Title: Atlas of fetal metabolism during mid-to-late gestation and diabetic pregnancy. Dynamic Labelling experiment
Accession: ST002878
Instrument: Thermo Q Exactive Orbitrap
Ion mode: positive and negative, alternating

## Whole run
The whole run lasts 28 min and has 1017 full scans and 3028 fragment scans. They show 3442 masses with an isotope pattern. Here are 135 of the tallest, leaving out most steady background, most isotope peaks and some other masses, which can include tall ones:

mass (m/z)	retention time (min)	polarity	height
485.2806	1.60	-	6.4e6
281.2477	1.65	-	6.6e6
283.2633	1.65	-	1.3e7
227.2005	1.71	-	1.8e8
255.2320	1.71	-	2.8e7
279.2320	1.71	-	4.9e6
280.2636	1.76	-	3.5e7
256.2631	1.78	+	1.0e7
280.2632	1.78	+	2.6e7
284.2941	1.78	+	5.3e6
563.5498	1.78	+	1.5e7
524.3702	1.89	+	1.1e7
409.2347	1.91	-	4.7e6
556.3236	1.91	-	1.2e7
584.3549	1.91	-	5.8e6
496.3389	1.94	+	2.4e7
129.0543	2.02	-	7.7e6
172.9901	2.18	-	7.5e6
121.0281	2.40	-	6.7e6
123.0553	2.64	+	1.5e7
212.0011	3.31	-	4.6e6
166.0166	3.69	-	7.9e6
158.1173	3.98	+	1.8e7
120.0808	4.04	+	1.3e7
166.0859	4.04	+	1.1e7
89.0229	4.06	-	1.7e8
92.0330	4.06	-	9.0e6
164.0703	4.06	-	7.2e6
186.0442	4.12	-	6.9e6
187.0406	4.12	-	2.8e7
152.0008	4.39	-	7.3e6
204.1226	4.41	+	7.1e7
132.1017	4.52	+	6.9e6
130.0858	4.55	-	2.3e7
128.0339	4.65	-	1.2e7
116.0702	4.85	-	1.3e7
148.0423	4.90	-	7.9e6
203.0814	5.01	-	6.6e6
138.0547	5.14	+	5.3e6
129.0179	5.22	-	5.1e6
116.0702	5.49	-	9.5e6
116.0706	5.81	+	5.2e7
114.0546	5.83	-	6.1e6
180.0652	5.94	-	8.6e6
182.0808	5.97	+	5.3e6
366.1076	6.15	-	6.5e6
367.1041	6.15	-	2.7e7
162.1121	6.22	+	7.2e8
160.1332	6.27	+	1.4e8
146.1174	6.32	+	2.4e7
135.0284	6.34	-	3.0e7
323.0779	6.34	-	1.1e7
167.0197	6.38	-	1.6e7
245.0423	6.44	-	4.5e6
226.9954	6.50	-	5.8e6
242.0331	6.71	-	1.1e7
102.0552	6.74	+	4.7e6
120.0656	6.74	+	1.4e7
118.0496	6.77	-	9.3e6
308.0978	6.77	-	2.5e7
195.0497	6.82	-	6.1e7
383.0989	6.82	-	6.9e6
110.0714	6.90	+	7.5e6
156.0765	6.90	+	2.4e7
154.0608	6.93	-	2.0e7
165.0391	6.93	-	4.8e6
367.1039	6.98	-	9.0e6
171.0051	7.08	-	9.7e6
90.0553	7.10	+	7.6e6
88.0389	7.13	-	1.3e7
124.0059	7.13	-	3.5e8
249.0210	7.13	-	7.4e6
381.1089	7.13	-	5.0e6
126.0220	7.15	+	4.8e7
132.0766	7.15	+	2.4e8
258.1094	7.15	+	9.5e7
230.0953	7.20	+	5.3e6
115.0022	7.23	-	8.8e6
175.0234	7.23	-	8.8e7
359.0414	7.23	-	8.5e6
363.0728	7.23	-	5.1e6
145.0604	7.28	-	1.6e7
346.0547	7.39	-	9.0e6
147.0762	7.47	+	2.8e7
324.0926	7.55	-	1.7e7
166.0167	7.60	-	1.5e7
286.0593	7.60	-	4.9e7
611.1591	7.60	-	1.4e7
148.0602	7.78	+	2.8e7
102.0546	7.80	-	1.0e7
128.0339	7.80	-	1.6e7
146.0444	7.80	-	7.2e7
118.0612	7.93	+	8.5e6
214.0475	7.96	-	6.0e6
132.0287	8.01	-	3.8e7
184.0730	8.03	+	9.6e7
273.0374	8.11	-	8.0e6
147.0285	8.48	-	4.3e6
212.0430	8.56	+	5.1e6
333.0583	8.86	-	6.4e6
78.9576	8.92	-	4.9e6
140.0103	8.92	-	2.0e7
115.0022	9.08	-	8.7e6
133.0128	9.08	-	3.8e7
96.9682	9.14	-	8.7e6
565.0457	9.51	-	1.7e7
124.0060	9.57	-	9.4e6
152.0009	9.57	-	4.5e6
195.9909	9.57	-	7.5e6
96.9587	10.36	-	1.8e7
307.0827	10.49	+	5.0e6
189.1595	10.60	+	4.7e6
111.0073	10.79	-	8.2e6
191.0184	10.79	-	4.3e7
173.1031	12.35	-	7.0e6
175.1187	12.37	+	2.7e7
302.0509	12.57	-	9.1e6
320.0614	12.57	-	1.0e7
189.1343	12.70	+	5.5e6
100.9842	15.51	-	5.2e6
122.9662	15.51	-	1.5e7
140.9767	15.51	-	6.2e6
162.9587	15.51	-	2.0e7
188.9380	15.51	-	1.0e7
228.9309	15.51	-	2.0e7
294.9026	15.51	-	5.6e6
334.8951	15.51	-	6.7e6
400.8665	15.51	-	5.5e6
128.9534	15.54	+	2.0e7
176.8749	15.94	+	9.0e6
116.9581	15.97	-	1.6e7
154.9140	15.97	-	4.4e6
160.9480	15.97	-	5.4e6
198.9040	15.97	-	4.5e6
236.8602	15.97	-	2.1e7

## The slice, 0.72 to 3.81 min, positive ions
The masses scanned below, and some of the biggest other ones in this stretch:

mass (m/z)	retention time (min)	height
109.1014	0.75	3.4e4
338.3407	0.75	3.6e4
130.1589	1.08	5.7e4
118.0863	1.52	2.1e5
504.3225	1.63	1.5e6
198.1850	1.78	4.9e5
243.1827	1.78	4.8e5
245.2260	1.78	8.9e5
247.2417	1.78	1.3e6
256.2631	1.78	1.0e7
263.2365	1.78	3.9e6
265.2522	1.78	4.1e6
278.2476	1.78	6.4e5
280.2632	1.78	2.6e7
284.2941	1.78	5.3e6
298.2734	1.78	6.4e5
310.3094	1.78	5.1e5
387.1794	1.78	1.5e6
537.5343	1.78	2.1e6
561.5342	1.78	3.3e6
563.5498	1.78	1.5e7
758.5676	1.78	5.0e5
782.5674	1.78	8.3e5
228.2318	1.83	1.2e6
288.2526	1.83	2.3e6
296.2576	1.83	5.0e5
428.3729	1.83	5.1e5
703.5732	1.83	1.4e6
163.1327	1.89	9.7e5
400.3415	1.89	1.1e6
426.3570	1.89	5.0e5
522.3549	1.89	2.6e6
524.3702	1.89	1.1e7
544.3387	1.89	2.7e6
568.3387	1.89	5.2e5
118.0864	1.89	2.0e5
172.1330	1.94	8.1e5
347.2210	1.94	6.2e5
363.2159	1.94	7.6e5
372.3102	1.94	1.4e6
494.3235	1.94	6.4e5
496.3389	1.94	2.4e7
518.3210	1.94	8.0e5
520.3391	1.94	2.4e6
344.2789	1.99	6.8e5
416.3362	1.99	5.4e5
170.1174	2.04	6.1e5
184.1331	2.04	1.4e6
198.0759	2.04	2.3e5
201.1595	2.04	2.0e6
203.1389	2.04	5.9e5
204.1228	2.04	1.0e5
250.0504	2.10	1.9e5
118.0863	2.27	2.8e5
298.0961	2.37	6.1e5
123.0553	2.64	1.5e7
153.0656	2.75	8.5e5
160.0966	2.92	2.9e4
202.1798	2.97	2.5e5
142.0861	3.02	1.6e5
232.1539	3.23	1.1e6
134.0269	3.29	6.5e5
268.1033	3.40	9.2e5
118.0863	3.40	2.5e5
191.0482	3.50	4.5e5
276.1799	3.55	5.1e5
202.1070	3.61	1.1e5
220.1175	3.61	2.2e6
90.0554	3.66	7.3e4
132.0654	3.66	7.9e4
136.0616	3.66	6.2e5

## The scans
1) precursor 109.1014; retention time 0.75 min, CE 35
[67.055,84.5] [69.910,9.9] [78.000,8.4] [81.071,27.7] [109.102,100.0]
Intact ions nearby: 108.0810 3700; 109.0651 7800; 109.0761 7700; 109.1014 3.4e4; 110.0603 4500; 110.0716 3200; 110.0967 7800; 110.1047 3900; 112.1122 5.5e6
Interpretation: Ion formula C8H13+; adduct and structure open. Possibly formed in the source.
Peak formulas, by exact mass: 109.102 precursor; 81.071 C6H9+ (C2H4 lost); 67.055 C5H7+ (C3H6 lost)

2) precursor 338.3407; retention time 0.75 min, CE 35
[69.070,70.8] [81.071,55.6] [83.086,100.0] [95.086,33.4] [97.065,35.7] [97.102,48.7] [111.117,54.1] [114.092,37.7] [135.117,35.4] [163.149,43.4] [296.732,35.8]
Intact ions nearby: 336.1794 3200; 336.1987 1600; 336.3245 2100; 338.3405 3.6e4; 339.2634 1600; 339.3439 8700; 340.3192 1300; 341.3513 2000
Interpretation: Ion C22H44NO+, likely [M+H]+ of C22H43NO; structure open.
Peak formulas, by exact mass: 163.149 C12H19+; 135.117 C10H15+; 114.092 C6H12NO+; 111.117 C8H15+; 97.102 C7H13+; 97.065 C6H9O+; 95.086 C7H11+; 83.086 C6H11+; 81.071 C6H9+; 69.070 C5H9+

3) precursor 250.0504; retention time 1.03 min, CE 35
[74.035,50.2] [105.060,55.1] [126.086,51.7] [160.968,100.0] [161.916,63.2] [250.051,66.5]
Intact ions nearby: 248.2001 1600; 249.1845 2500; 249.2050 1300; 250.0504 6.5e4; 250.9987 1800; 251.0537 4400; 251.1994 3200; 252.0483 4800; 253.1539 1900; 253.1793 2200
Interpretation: Ion formula C7H17KNO4S+; adduct and structure open. Another ion of the same compound would help confirm this.
Peak formulas, by exact mass: 250.051 precursor; 160.968 C3H6KO3S+ (C4H11NO lost)

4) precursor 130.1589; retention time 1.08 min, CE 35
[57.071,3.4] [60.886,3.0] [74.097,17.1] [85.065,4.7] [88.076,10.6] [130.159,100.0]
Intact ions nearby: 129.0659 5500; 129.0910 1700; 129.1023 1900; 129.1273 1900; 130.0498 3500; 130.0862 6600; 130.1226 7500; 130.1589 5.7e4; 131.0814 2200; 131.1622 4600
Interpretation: Ion formula C8H20N+; adduct and structure open.
Peak formulas, by exact mass: 130.159 precursor; 74.097 C4H12N+ (C4H8 lost); 57.071 C4H9+ (C4H11N lost)

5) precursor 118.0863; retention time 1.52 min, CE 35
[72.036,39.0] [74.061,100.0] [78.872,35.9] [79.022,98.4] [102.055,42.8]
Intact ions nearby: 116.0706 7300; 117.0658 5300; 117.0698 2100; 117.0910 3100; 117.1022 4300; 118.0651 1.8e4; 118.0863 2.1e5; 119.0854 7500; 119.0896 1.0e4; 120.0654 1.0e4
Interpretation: Ion formula C5H12NO2+; adduct and structure open. Much of the strong signal is not assigned to this ion.

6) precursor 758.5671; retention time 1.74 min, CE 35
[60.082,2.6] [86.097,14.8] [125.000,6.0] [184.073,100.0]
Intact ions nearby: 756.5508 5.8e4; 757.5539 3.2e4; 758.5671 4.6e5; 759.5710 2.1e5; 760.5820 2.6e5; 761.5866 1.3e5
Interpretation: Lipid PC 34:2 (C42H80NO8P, [M+H]+); chains and positions are not fixed.
Peak formulas, by exact mass: 184.073 C5H15NO4P+; 125.000 C2H6O4P+; 86.097 C5H12N+

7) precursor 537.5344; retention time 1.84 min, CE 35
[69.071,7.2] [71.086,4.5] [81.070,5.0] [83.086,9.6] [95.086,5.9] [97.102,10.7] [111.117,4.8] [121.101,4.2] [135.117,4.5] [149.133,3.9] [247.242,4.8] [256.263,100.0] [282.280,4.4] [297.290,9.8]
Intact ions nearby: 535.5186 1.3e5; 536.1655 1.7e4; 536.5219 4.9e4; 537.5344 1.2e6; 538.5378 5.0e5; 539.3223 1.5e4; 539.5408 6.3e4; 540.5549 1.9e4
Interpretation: Ion formula C34H69N2O2+; adduct and structure open. Likely class: Fatty Acyls.
Peak formulas, by exact mass: 297.290 C18H37N2O+; 282.280 C18H36NO+; 256.263 C16H34NO+; 247.242 C18H31+; 135.117 C10H15+; 121.101 C9H13+; 111.117 C8H15+; 97.102 C7H13+; 95.086 C7H11+; 83.086 C6H11+; 81.070 C6H9+; 71.086 C5H11+; 69.071 C5H9+

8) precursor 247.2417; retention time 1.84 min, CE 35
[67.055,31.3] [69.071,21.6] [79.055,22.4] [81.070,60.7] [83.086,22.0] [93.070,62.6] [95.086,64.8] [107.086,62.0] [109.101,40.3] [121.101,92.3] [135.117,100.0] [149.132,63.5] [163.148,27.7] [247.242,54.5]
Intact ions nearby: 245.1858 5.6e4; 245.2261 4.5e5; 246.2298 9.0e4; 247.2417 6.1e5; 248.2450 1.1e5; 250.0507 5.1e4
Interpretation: Ion formula C18H31+; adduct and structure open.
Peak formulas, by exact mass: 247.242 precursor; 163.148 C12H19+ (C6H12 lost); 149.132 C11H17+ (C7H14 lost); 135.117 C10H15+ (C8H16 lost); 121.101 C9H13+ (C9H18 lost); 109.101 C8H13+ (C10H18 lost); 107.086 C8H11+ (C10H20 lost); 95.086 C7H11+ (C11H20 lost); 93.070 C7H9+ (C11H22 lost); 83.086 C6H11+ (C12H20 lost); 81.070 C6H9+ (C12H22 lost); 79.055 C6H7+ (C12H24 lost); 69.071 C5H9+ (C13H22 lost); 67.055 C5H7+ (C13H24 lost)

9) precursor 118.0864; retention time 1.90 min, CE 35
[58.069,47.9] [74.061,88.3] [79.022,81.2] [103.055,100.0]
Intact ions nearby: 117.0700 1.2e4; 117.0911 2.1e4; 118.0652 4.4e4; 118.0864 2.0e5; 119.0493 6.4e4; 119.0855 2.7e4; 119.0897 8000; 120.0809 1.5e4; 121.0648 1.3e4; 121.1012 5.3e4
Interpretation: Tentative composition C5H12NO2+. Much of the strong signal is not assigned to this ion.

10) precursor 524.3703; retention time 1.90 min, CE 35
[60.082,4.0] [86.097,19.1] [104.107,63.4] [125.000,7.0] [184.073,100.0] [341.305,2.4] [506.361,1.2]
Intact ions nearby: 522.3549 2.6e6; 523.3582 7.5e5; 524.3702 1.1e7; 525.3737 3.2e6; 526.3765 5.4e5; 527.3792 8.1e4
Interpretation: [M+H]+ of LPC 18:0, C26H54NO7P (rule-based lipid annotation).
Peak formulas, by exact mass: 184.073 C5H15NO4P+; 125.000 C2H6O4P+; 104.107 C5H14NO+; 86.097 C5H12N+

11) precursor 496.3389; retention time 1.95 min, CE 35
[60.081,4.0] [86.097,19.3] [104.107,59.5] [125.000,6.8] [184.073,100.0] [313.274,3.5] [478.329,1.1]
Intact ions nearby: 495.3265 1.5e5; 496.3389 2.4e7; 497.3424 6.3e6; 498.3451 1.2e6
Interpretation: Lipid: LPC 16:0 (C24H50NO7P, [M+H]+).
Peak formulas, by exact mass: 184.073 C5H15NO4P+; 125.000 C2H6O4P+; 104.107 C5H14NO+; 86.097 C5H12N+

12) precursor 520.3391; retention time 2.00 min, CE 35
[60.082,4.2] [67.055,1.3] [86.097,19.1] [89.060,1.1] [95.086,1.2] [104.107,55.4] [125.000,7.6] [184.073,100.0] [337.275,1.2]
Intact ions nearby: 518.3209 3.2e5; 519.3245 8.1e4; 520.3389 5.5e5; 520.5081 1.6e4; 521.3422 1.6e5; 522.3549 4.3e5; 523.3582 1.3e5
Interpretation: Fragments are those of a lysophosphatidylcholine. Mass fits LPC 18:2, C26H50NO7P, as [M+H]+.
Peak formulas, by exact mass: 184.073 C5H15NO4P+; 125.000 C2H6O4P+; 104.107 C5H14NO+; 86.097 C5H12N+; 60.082 C3H10N+

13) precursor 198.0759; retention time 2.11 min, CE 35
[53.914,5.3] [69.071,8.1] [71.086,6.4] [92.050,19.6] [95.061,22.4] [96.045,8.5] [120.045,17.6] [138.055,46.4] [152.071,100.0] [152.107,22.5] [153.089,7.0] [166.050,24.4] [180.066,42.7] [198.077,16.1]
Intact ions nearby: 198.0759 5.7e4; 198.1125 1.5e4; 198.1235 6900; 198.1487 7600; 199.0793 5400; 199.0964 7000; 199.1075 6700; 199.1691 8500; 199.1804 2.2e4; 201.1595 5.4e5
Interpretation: Ion C9H12NO4+, likely [M+H]+ of C9H11NO4; structure open.
Peak formulas, by exact mass: 198.077 precursor; 180.066 C9H10NO3+ (H2O lost); 166.050 C8H8NO3+ (CH4O lost); 152.071 C8H10NO2+ (CH2O2 lost); 138.055 C7H8NO2+ (C2H4O2 lost); 120.045 C7H6NO+ (C2H6O3 lost); 96.045 C5H6NO+ (C4H6O3 lost); 92.050 C6H6N+ (C3H6O4 lost); 69.071 C5H9+ (C4H3NO4 lost)

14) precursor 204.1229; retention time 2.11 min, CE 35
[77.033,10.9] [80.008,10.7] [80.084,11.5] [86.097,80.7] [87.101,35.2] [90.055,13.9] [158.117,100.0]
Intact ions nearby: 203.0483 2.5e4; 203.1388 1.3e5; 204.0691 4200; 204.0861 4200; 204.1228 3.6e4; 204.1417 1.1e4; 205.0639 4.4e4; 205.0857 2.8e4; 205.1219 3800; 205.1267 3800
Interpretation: Ion formula C9H18NO4+; adduct and structure open.
Peak formulas, by exact mass: 158.117 C8H16NO2+ (CH2O2 lost); 90.055 C3H8NO2+ (C6H10O2 lost); 86.097 C5H12N+ (C4H6O4 lost)

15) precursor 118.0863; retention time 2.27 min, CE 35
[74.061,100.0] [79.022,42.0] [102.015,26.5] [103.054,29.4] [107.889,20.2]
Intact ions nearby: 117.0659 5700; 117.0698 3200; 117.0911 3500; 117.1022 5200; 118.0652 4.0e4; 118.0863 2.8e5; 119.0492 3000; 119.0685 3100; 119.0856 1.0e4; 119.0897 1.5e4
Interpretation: Ion formula C5H12NO2+; adduct and structure open. Much of the strong signal is not assigned to this ion.

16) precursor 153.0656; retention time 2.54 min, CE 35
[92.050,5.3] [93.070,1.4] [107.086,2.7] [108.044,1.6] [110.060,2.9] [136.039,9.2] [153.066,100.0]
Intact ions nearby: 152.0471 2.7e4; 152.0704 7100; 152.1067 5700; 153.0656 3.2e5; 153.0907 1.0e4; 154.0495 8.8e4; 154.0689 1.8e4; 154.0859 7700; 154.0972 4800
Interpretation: Ion C7H9N2O2+, likely [M+H]+ of C7H8N2O2; structure open.
Peak formulas, by exact mass: 153.066 precursor; 136.039 C7H6NO2+ (NH3 lost); 110.060 C6H8NO+ (HNCO lost); 108.044 C6H6NO+ (CH3NO lost); 92.050 C6H6N+ (CH3NO2 lost)
Chance of each structure for C7H8N2O2 [M+H]+: N1-Methyl-4-pyridone-3-carboxamide, Cn1ccc(=O)c(C(N)=O)c1: 0.44; 5-methyl-4-oxo-3H-pyridine-3-carboxamide, CC1=CN=CC(C(N)=O)C1=O: 0.09; 3-Amino-4-hydroxybenzamide, NC(=O)c1ccc(O)c(N)c1: 0.04; 6-methyl-4-oxo-1H-pyridine-3-carboxamide, Cc1cc(=O)c(C(N)=O)c[nH]1: 0.03; 5-amino-2-hydroxybenzamide, NC(=O)c1cc(N)ccc1O: 0.03; something else: 0.37

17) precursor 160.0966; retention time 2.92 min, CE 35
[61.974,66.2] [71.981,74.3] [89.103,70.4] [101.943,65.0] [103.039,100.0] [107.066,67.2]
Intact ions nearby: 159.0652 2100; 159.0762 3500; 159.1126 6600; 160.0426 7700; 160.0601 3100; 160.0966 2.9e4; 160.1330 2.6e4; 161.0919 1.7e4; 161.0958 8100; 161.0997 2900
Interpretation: Tentative composition C7H14NO3+. Much of the strong signal is not assigned to this ion. The spectrum may be mixed.

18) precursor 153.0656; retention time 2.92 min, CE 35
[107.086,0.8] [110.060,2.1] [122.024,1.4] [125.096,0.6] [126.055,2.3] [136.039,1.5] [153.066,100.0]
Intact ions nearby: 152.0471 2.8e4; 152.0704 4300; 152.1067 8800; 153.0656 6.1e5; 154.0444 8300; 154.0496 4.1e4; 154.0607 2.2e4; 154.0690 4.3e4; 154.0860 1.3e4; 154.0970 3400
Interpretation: Best structure, with high confidence: N1-Methyl-2-pyridone-5-carboxamide, Cn1cc(C(N)=O)ccc1=O (C7H8N2O2, [M+H]+). Likely class: Pyridines and derivatives.
Peak formulas, by exact mass: 153.066 precursor; 136.039 C7H6NO2+ (NH3 lost); 126.055 C6H8NO2+ (HCN lost); 122.024 C6H4NO2+ (CH5N lost); 110.060 C6H8NO+ (HNCO lost)
Chance of each structure for C7H8N2O2 [M+H]+: N1-Methyl-2-pyridone-5-carboxamide, Cn1cc(C(N)=O)ccc1=O: 0.92; something else: 0.08

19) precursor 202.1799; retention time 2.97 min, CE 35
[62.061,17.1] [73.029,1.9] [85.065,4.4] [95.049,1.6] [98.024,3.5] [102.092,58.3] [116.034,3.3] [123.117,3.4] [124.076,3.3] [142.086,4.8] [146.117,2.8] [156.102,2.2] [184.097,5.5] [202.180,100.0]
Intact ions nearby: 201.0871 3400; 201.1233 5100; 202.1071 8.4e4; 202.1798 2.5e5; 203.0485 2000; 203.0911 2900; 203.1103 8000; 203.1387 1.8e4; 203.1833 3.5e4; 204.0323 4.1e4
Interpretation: Tentatively 4-Hydroxy-1-(2-hydroxyethyl)-2,2,6,6-tetramethylpiperidine, CC1(C)CC(O)CC(C)(C)N1CCO or a related isomer (C11H23NO2, [M+H]+).
Peak formulas, by exact mass: 202.180 precursor; 146.117 C7H16NO2+ (C4H8 lost); 123.117 C9H15+; 102.092 C5H12NO+ (C6H12O lost); 85.065 C5H9O+ (C6H15NO lost); 62.061 C2H8NO+ (C9H16O lost)
Chance of each structure for C11H23NO2 [M+H]+: 4-Hydroxy-1-(2-hydroxyethyl)-2,2,6,6-tetramethylpiperidine, CC1(C)CC(O)CC(C)(C)N1CCO: 0.38; 1-(2-hydroxyethyl)-2,2,5,6-tetramethylpiperidin-4-ol, CC1C(O)CC(C)(C)N(CCO)C1C: 0.04; 1-(2-hydroxyethyl)-2,2,5,5-tetramethylpiperidin-4-ol, CC1(C)CN(CCO)C(C)(C)CC1O: 0.04; something else: 0.54

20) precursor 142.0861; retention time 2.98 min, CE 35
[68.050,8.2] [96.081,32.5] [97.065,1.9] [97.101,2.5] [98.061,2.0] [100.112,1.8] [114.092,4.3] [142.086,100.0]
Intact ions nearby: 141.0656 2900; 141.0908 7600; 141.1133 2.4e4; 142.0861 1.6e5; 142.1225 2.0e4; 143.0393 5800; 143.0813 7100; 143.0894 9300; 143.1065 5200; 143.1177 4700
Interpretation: Ion formula C7H12NO2+; adduct and structure open. Likely class: Carboxylic acids and derivatives.
Peak formulas, by exact mass: 142.086 precursor; 114.092 C6H12NO+ (CO lost); 98.061 C5H8NO+ (C2H4O lost); 97.065 C6H9O+ (CH3NO lost); 96.081 C6H10N+ (CH2O2 lost); 68.050 C4H6N+ (C3H6O2 lost)

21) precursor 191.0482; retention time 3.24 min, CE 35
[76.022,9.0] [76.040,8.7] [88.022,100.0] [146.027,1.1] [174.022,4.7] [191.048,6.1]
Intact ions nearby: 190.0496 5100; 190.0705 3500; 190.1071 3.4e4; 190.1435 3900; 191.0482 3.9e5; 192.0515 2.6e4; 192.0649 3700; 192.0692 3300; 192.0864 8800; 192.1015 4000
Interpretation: Ion C6H11N2O3S+, likely [M+H]+ of C6H10N2O3S; structure open.
Peak formulas, by exact mass: 191.048 precursor; 174.022 C6H8NO3S+ (NH3 lost); 88.022 C3H6NS+ (C3H5NO3 lost); 76.040 C2H6NO2+ (C4H5NOS lost); 76.022 C2H6NS+ (C4H5NO3 lost)
Chance of each structure for C6H10N2O3S [M+H]+: 2-[[(4R)-1,3-thiazolidine-4-carbonyl]amino]acetic acid, O=C(O)CNC(=O)C1CSCN1 (in silico): 0.19; something else: 0.81

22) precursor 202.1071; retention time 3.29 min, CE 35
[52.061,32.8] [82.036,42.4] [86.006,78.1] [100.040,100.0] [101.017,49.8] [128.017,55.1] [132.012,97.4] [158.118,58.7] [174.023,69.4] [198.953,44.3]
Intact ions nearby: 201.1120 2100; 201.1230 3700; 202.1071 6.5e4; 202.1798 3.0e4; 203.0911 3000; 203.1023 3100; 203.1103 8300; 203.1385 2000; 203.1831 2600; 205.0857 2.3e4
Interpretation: Tentative composition C9H16NO4+. Another ion of the same compound would help confirm this. Much of the strong signal is not assigned to this ion.

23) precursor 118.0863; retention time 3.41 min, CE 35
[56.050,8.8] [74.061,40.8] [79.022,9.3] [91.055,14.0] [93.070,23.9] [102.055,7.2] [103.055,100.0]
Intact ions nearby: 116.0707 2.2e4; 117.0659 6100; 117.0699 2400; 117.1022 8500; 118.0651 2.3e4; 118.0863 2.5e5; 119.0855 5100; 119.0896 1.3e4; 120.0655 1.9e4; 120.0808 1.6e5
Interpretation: Ion formula C5H12NO2+; adduct and structure open. Much of the strong signal is not assigned to this ion.

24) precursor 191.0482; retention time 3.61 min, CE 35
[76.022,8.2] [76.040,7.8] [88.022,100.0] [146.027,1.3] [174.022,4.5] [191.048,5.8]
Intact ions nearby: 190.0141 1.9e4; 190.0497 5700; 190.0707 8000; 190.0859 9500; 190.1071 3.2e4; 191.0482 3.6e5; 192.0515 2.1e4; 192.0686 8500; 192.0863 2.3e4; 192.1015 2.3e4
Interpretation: Ion C6H11N2O3S+, likely [M+H]+ of C6H10N2O3S; structure open.
Peak formulas, by exact mass: 191.048 precursor; 174.022 C6H8NO3S+ (NH3 lost); 88.022 C3H6NS+ (C3H5NO3 lost); 76.040 C2H6NO2+ (C4H5NOS lost); 76.022 C2H6NS+ (C4H5NO3 lost)
Chance of each structure for C6H10N2O3S [M+H]+: 2-[[(4R)-1,3-thiazolidine-4-carbonyl]amino]acetic acid, O=C(O)CNC(=O)C1CSCN1 (in silico): 0.19; something else: 0.81

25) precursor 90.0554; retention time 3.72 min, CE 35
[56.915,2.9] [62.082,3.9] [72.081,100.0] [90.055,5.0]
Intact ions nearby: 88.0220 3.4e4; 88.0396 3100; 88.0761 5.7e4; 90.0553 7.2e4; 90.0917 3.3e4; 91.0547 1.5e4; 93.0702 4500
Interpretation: Ion formula C3H8NO2+; adduct and structure open. This scan alone may not settle the call. Much of the strong signal is not assigned to this ion.

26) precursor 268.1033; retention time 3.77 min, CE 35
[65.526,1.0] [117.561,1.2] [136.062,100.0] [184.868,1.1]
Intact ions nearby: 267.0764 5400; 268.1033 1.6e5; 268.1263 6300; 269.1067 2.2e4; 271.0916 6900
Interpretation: Ion formula C10H14N5O4+; adduct and structure open. This scan alone may not settle the call.
Peak formulas, by exact mass: 136.062 C5H6N5+ (C5H8O4 lost)
Chance of each structure for C10H13N5O4 [M+H]+: Adenosine, Nc1ncnc2c1ncn2C1OC(CO)C(O)C1O: 0.22; 2-(hydroxymethyl)-5-(2-imino-1H-purin-9-yl)oxolane-3,4-diol, N=c1nc2c(c[nH]1)ncn2C1OC(CO)C(O)C1O: 0.04; something else: 0.74

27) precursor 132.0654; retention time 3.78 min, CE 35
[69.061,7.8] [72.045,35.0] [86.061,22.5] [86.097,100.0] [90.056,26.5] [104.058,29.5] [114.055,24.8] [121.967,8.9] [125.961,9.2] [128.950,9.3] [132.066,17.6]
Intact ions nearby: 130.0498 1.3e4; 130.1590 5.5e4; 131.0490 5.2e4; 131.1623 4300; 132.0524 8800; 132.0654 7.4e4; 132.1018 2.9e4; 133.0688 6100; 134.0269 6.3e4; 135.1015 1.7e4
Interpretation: Ion C5H10NO3+, likely [M+H]+ of C5H9NO3; structure open.

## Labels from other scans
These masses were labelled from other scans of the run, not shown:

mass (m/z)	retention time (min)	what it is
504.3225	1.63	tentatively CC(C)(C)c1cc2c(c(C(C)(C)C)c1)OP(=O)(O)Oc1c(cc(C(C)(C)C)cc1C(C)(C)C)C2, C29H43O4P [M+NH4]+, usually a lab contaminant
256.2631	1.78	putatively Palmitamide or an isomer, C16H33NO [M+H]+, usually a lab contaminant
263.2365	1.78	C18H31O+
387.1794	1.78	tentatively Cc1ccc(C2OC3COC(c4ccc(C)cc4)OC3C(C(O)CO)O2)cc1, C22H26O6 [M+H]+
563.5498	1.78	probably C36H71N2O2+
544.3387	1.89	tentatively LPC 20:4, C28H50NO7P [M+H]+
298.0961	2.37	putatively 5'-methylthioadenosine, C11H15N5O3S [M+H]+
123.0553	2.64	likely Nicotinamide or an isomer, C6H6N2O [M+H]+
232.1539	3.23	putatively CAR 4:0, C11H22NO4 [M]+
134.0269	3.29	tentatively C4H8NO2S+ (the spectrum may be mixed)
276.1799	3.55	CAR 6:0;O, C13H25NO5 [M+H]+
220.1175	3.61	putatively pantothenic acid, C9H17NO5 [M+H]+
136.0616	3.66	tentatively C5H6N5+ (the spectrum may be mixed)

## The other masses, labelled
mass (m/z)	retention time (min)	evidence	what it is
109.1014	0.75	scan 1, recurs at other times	C8H13+ (perhaps background, or a peak's tail)
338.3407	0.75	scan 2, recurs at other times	probably C22H43NO [M+H]+ (perhaps background, or a peak's tail)
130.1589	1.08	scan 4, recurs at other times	C8H20N+ (perhaps background, or a peak's tail)
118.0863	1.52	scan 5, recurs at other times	probably C5H12NO2+ (the spectrum may be mixed) (perhaps background, or a peak's tail)
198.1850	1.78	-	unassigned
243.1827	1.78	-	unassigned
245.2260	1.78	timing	probably [M+H-H2O]+ of the molecule that gives 263.2365 (C18H30O)
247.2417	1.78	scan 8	C18H31+
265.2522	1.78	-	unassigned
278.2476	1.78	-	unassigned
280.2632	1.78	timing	probably [M+NH4]+ of the molecule that gives 263.2365 (C18H30O)
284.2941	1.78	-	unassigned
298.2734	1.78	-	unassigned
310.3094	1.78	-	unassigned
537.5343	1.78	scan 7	C34H69N2O2+
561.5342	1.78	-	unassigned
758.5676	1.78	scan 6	PC 34:2, C42H80NO8P [M+H]+
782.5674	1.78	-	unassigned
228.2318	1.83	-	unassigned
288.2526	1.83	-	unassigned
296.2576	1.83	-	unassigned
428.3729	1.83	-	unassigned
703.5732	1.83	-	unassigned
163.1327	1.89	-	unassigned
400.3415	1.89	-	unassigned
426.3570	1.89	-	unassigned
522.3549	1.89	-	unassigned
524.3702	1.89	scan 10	LPC 18:0, C26H54NO7P [M+H]+
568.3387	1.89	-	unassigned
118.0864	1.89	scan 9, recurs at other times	tentatively C5H12NO2+ (the spectrum may be mixed) (perhaps background, or a peak's tail)
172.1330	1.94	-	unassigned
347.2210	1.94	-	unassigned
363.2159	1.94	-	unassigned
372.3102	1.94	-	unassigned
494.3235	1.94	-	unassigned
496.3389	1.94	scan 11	LPC 16:0, C24H50NO7P [M+H]+
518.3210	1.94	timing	probably [M+Na]+ of the molecule that gives 496.3389 (LPC 16:0)
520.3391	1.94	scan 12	LPC 18:2, C26H50NO7P [M+H]+
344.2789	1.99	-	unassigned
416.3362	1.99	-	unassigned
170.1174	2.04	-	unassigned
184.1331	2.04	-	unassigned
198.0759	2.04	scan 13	probably C9H11NO4 [M+H]+
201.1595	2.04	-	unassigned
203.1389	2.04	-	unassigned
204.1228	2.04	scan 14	C9H18NO4+
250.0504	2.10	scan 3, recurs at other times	probably C7H17KNO4S+ (perhaps background, or a peak's tail)
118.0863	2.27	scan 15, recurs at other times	probably C5H12NO2+ (the spectrum may be mixed) (perhaps background, or a peak's tail)
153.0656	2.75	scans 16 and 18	N1-Methyl-2-pyridone-5-carboxamide, C7H8N2O2 [M+H]+
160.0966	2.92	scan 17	tentatively C7H14NO3+ (the spectrum may be mixed)
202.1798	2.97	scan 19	tentatively 4-Hydroxy-1-(2-hydroxyethyl)-2,2,6,6-tetramethylpiperidine or an isomer, C11H23NO2 [M+H]+, usually a lab contaminant
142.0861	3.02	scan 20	C7H12NO2+
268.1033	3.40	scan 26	probably C10H14N5O4+
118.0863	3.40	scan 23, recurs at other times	probably C5H12NO2+ (the spectrum may be mixed) (perhaps background, or a peak's tail)
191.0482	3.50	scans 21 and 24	probably C6H10N2O3S [M+H]+
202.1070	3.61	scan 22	tentatively C9H16NO4+ (the spectrum may be mixed)
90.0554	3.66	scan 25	probably C3H8NO2+ (the spectrum may be mixed)
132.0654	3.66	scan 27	probably C5H9NO3 [M+H]+

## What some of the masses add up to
- At 1.78 min, 3 masses probably come from one molecule, C18H30O: 263.2365 [M+H]+, 280.2632 [M+NH4]+ and 245.2260 [M+H-H2O]+.
- At 1.94 min, 2 masses probably come from one molecule, LPC 16:0 (C24H50NO7P): 496.3389 [M+H]+ and 518.3210 [M+Na]+.